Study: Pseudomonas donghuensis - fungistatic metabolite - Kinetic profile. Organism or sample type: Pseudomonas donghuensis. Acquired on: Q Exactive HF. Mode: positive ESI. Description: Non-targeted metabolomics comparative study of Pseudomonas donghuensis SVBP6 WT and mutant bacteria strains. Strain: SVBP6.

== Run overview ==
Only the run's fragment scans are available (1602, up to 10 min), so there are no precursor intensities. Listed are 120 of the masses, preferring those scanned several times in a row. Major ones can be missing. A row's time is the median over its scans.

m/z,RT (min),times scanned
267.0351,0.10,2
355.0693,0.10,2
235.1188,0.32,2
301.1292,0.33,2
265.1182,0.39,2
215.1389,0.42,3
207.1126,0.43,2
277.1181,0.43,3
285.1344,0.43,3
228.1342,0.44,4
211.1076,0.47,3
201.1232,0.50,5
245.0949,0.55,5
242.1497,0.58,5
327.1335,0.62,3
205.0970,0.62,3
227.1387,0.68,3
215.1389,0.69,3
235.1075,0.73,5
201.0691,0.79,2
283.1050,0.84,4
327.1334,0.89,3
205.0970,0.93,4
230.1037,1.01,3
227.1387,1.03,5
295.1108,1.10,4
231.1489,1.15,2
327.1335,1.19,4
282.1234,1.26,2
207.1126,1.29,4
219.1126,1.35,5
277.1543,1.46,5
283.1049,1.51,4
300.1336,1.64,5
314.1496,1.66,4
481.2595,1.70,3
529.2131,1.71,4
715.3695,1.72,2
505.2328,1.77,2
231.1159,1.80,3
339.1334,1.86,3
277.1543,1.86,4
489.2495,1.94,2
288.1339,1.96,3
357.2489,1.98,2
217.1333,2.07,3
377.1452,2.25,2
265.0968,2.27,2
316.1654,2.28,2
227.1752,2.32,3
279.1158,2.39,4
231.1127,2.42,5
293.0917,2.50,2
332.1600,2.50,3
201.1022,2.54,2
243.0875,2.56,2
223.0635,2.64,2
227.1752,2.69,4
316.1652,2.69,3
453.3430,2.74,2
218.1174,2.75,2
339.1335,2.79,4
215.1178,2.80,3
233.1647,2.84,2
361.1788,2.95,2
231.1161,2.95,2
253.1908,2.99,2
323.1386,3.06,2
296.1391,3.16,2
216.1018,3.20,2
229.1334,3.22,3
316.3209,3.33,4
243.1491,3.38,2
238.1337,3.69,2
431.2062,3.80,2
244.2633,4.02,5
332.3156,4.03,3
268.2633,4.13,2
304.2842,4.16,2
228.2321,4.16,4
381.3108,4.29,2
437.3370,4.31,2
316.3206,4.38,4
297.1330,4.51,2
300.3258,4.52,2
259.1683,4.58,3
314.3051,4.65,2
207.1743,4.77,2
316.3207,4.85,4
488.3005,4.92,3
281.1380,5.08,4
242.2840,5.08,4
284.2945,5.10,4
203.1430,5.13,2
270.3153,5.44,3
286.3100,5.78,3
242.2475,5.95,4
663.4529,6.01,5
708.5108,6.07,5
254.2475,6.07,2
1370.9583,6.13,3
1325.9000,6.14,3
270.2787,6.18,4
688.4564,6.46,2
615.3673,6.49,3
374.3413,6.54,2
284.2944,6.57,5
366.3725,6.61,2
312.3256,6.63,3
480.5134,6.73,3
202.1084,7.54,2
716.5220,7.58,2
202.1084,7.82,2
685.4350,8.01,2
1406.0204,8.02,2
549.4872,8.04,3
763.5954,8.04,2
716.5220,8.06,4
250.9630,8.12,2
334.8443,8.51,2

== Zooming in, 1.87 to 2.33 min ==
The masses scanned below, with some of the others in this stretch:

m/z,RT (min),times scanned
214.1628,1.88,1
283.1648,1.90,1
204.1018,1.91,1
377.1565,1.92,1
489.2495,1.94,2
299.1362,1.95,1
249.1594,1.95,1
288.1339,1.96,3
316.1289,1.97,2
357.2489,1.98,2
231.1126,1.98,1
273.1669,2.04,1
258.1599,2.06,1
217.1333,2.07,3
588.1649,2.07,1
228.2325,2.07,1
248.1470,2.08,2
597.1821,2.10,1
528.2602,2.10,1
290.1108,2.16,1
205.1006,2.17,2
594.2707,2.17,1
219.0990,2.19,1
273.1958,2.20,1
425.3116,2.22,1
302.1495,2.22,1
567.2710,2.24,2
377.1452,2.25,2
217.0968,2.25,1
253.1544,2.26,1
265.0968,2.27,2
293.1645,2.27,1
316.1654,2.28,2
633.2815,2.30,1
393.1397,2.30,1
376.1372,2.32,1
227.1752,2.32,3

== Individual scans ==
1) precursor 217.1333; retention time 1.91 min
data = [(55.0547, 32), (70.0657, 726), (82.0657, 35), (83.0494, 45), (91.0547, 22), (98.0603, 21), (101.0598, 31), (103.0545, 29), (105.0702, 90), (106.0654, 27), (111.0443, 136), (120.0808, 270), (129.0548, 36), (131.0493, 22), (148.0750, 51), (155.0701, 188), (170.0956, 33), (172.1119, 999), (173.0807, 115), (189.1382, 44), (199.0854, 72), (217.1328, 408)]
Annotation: Ion formula C13H17N2O+; adduct and structure open. May be an in-source fragment.
Peak assignments:
- 217.1328 precursor
- 189.1382 C12H17N2+ (loss of CO)
- 172.1119 C12H14N+ (loss of CH3NO)
- 148.0750 C9H10NO+ (loss of C4H7N)
- 120.0808 C8H10N+ (loss of C5H7NO)
- 105.0702 C8H9+
- 83.0494 C5H7O+
- 70.0657 C4H8N+

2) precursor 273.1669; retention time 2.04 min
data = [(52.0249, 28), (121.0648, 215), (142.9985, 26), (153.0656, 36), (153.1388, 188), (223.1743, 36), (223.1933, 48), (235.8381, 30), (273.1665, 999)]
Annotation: Low-mass fragments fit 153.1388 C9H17N2+.

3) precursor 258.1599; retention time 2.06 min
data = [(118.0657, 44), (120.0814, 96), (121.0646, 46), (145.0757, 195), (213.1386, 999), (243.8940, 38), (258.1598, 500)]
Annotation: Likely formula C15H19N3O ([M+H]+, ion C15H20N3O+).
Peak assignments:
- 258.1598 precursor
- 213.1386 C14H17N2+ (loss of CH3NO)
- 145.0757 C9H9N2+
- 121.0646 C8H9O+
- 120.0814 C8H10N+
- 118.0657 C8H8N+

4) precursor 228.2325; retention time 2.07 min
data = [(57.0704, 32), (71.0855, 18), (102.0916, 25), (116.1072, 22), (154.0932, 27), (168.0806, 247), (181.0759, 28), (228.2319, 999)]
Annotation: Low-mass fragments fit 116.1072 C6H14NO+, 102.0916 C5H12NO+, 71.0855 C5H11+.

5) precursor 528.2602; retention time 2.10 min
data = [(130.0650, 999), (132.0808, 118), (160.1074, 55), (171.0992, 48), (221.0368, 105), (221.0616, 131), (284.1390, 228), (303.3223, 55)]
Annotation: Low-mass fragments fit 132.0808 C9H10N+, 130.0650 C9H8N+. Possible markers: 130.0650 (indole methylene).

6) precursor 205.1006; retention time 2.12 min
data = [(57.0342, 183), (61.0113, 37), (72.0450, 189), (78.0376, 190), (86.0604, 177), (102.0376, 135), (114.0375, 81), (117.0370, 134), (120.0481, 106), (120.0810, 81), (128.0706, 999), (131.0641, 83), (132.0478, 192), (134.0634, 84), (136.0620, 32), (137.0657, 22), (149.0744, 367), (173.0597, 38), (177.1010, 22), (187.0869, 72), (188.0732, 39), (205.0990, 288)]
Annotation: Likely formula C8H16N2O2S ([M+H]+, ion C8H17N2O2S+). Class: Carboxylic acids and derivatives.
Candidates for C8H16N2O2S [M+H]+, with the chance of each:
- CCC(=O)NCCC(=O)NCCS (in silico), p=0.10
- none of these, p=0.90
Peak assignments:
- 205.0990 precursor
- 149.0744 C5H13N2OS+ (loss of C3H4O)
- 134.0634 C5H12NOS+ (loss of C3H5NO)
- 132.0478 C5H10NOS+ (loss of C3H7NO)
- 131.0641 C5H11N2S+ (loss of C3H6O2)
- 128.0706 C6H10NO2+ (loss of C2H7NS)
- 120.0810 C8H10N+
- 120.0481 C4H10NOS+ (loss of C4H7NO)
- 117.0370 C5H9OS+ (loss of C3H8N2O)
- 114.0375 C5H8NS+ (loss of C3H9NO2)
- 102.0376 C4H8NS+
- 86.0604 C4H8NO+
- 78.0376 C2H8NS+
- 72.0450 C3H6NO+
- 57.0342 C3H5O+

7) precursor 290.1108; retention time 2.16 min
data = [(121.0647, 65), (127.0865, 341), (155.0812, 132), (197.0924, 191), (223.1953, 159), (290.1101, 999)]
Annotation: Low-mass fragments fit 155.0812 C7H11N2O2+, 127.0865 C6H11N2O+, 121.0647 C8H9O+.

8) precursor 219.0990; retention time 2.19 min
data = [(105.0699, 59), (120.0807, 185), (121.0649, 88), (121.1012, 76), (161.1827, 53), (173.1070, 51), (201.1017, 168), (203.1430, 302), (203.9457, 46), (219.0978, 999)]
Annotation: Low-mass fragments fit 173.1070 C11H13N2+, 121.1012 C9H13+, 121.0649 C8H9O+, 105.0699 C8H9+.

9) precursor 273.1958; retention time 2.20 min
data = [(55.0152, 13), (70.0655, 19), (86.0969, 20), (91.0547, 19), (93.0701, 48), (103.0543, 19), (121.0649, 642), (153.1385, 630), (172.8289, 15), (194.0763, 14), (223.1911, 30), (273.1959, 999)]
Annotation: Ion formula C17H25N2O+; adduct and structure open.
Peak assignments:
- 273.1959 precursor
- 153.1385 C9H17N2+
- 121.0649 C8H9O+
- 93.0701 C7H9+

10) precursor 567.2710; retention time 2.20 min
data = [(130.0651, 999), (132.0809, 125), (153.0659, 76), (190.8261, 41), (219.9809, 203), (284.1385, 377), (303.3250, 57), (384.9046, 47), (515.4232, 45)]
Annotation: Ion formula C32H35N6O4+; adduct and structure open.
Peak assignments:
- 284.1385 C14H16N6O+•
- 153.0659 C7H9N2O2+
- 132.0809 C9H10N+
- 130.0651 C9H8N+

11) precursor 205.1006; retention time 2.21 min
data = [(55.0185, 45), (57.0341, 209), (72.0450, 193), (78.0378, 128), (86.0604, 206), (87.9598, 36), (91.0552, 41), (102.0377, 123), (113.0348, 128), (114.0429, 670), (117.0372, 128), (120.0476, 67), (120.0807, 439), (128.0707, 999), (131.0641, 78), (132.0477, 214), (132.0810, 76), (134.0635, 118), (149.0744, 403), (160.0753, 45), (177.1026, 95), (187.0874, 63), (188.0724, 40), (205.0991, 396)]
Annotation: Ion formula C8H17N2O2S+; adduct and structure open.
Peak assignments:
- 205.0991 precursor
- 149.0744 C5H13N2OS+ (loss of C3H4O)
- 134.0635 C5H12NOS+ (loss of C3H5NO)
- 132.0477 C5H10NOS+ (loss of C3H7NO)
- 131.0641 C5H11N2S+ (loss of C3H6O2)
- 128.0707 C6H10NO2+ (loss of C2H7NS)
- 120.0807 C8H10N+
- 120.0476 C4H10NOS+ (loss of C4H7NO)
- 117.0372 C5H9OS+ (loss of C3H8N2O)
- 113.0348 C4H5N2O2+
- 102.0377 C4H8NS+
- 91.0552 C7H7+
- 86.0604 C4H8NO+
- 78.0378 C2H8NS+
- 72.0450 C3H6NO+
- 57.0341 C3H5O+
- 55.0185 C3H3O+

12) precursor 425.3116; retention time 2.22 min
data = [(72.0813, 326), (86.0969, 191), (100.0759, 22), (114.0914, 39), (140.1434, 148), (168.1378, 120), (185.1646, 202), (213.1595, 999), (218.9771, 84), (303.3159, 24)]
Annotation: Ion formula C22H41N4O4+; adduct and structure open.
Peak assignments:
- 213.1595 C11H21N2O2+
- 185.1646 C10H21N2O+
- 168.1378 C10H18NO+
- 140.1434 C9H18N+
- 86.0969 C5H12N+
- 72.0813 C4H10N+

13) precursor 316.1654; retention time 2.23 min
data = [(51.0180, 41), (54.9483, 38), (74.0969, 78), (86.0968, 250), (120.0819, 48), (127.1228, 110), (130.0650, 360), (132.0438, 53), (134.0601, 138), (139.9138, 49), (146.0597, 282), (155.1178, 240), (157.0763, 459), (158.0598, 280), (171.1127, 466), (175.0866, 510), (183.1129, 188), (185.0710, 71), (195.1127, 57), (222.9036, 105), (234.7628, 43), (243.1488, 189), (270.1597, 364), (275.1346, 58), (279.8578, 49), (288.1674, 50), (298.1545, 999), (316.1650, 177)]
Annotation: [M+H]+ of C17H21N3O3; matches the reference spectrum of CC(C)CC1NC(=O)C2CC3(O)c4ccccc4NC3N2C1=O. Regioisomers cannot be ruled out by MS2.
Peak assignments:
- 316.1650 precursor
- 298.1545 C17H20N3O2+ (loss of H2O)
- 270.1597 C16H20N3O+ (loss of CH2O2)
- 243.1488 C15H19N2O+ (loss of C2H3NO2)
- 195.1127 C10H15N2O2+
- 185.0710 C11H9N2O+
- 183.1129 C9H15N2O2+
- 175.0866 C10H11N2O+
- 171.1127 C8H15N2O2+
- 158.0598 C10H8NO+
- 157.0763 C10H9N2+
- 155.1178 C8H15N2O+
- 146.0597 C9H8NO+
- 134.0601 C8H8NO+
- 132.0438 C8H6NO+
- 130.0650 C9H8N+
- 127.1228 C7H15N2+
- 86.0968 C5H12N+

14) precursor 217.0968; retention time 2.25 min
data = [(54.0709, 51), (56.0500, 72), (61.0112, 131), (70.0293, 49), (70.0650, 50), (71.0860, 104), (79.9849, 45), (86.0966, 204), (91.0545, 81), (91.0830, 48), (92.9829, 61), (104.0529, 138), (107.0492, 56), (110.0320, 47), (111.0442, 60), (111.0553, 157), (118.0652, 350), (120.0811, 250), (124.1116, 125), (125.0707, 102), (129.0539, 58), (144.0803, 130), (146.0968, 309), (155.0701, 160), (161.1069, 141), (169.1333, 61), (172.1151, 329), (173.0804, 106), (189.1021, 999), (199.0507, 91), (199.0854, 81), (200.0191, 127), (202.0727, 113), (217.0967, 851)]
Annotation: Ion formula C12H13N2O2+; adduct and structure open.
Candidates for C12H12N2O2 [M+H]+, with the chance of each:
- 3-benzylidene-6-methylpiperazine-2,5-dione, CC1NC(=O)C(=Cc2ccccc2)NC1=O, p=0.15
- none of these, p=0.85
Peak assignments:
- 217.0967 precursor
- 189.1021 C11H13N2O+ (loss of CO)
- 161.1069 C10H13N2+ (loss of C2O2)
- 146.0968 C10H12N+ (loss of C2HNO2)
- 144.0803 C10H10N+ (loss of C2H3NO2)
- 125.0707 C6H9N2O+ (loss of C6H4O)
- 120.0811 C8H10N+ (loss of C4H3NO2)
- 118.0652 C8H8N+ (loss of C4H5NO2)
- 111.0553 C5H7N2O+
- 111.0442 C6H7O2+
- 107.0492 C7H7O+
- 91.0545 C7H7+
- 70.0650 C4H8N+
- 70.0293 C3H4NO+
- 56.0500 C3H6N+

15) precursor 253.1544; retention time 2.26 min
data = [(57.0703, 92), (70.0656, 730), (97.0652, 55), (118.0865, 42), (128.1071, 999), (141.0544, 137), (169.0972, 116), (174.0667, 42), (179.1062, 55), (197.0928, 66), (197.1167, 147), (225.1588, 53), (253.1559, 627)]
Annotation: Likely formula C13H20N2O3 ([M+H]+, ion C13H21N2O3+).
Peak assignments:
- 253.1559 precursor
- 197.1167 C11H17O3+ (loss of C2H4N2)
- 197.0928 C9H13N2O3+ (loss of C4H8)
- 179.1062 C11H15O2+ (loss of C2H6N2O)
- 169.0972 C8H13N2O2+ (loss of C5H8O)
- 141.0544 C7H9O3+
- 128.1071 C7H14NO+
- 118.0865 C5H12NO2+
- 97.0652 C6H9O+
- 70.0656 C4H8N+
- 57.0703 C4H9+

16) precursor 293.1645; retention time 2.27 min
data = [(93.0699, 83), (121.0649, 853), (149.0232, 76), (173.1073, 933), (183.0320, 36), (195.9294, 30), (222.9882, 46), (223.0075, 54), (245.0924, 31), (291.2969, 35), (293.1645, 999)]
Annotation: Ion formula C19H21N2O+; adduct and structure open.
Peak assignments:
- 293.1645 precursor
- 173.1073 C11H13N2+
- 121.0649 C8H9O+
- 93.0699 C7H9+

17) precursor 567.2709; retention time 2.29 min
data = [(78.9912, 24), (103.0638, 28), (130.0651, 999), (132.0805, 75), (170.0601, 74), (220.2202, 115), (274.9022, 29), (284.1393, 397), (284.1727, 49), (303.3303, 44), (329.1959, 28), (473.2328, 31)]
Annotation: Ion formula C32H35N6O4+; adduct and structure open. Class: Carboxylic acids and derivatives.
Peak assignments:
- 284.1727 C12H22N5O3+
- 284.1393 C16H18N3O2+
- 170.0601 C11H8NO+
- 132.0805 C9H10N+
- 130.0651 C9H8N+

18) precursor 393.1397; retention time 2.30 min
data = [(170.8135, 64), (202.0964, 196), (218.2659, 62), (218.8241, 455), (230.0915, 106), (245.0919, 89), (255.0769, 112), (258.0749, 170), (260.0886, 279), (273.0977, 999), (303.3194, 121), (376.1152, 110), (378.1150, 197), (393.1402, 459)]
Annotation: Likely formula C17H20N4O7 ([M+H]+, ion C17H21N4O7+). Class: Pteridines and derivatives.
Candidates for C17H20N4O7 [M+H]+, with the chance of each:
- Cc1cc2nc3c(=O)[nH]c(=O)nc-3n(CC(O)C(O)C(O)CO)c2cc1CO, p=0.18
- COc1cc2c(cc1C)nc1c(=O)[nH]c(=O)nc-1n2CC(O)C(O)C(O)CO, p=0.14
- Cc1cc2n(CC(O)C(O)C(O)CO)c3[nH]c(=O)[nH]c(=O)c3nc-2c(=O)c1C, p=0.08
- Cc1cc2c(cc1C)N(CC(O)C(O)C(O)CO)C1=NC(=O)[NH+]([O-])C(=O)C1=N2, p=0.05
- none of these, p=0.55
Peak assignments:
- 393.1402 precursor
- 376.1152 C17H18N3O7+ (loss of NH3)
- 260.0886 C9H14N3O6+
- 258.0749 C12H10N4O3+•
- 255.0769 C14H11N2O3+
- 245.0919 C13H13N2O3+

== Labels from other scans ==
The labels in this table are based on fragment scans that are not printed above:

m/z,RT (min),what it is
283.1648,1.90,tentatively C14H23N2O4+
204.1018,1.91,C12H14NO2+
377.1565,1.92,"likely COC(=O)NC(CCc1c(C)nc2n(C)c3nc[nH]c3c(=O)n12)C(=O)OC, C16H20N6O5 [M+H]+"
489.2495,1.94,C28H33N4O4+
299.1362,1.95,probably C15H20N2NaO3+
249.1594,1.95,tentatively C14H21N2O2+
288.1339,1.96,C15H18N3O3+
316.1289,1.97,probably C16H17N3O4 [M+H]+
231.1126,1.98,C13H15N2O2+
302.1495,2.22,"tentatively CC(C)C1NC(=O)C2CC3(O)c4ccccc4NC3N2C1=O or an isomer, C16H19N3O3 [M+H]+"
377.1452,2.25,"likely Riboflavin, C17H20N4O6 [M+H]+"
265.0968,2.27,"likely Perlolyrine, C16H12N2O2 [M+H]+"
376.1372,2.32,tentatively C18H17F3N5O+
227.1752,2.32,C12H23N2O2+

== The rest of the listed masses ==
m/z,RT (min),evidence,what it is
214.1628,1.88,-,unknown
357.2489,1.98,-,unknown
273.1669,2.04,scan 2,unknown
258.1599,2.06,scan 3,probably C15H19N3O [M+H]+
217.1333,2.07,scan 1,C13H17N2O+
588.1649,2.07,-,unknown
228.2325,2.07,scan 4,unknown
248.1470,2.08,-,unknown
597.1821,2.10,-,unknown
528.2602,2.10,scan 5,unknown
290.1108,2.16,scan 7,unknown
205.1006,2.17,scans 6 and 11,probably C8H16N2O2S [M+H]+
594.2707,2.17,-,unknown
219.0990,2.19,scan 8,unknown
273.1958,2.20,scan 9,C17H25N2O+
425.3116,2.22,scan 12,C22H41N4O4+
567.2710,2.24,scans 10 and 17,C32H35N6O4+
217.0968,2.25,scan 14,C12H13N2O2+
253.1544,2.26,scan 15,probably C13H20N2O3 [M+H]+
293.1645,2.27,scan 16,C19H21N2O+
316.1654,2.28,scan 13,"putatively CC(C)CC1NC(=O)C2CC3(O)c4ccccc4NC3N2C1=O or an isomer, C17H21N3O3 [M+H]+"
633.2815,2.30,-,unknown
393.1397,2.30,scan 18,probably C17H20N4O7 [M+H]+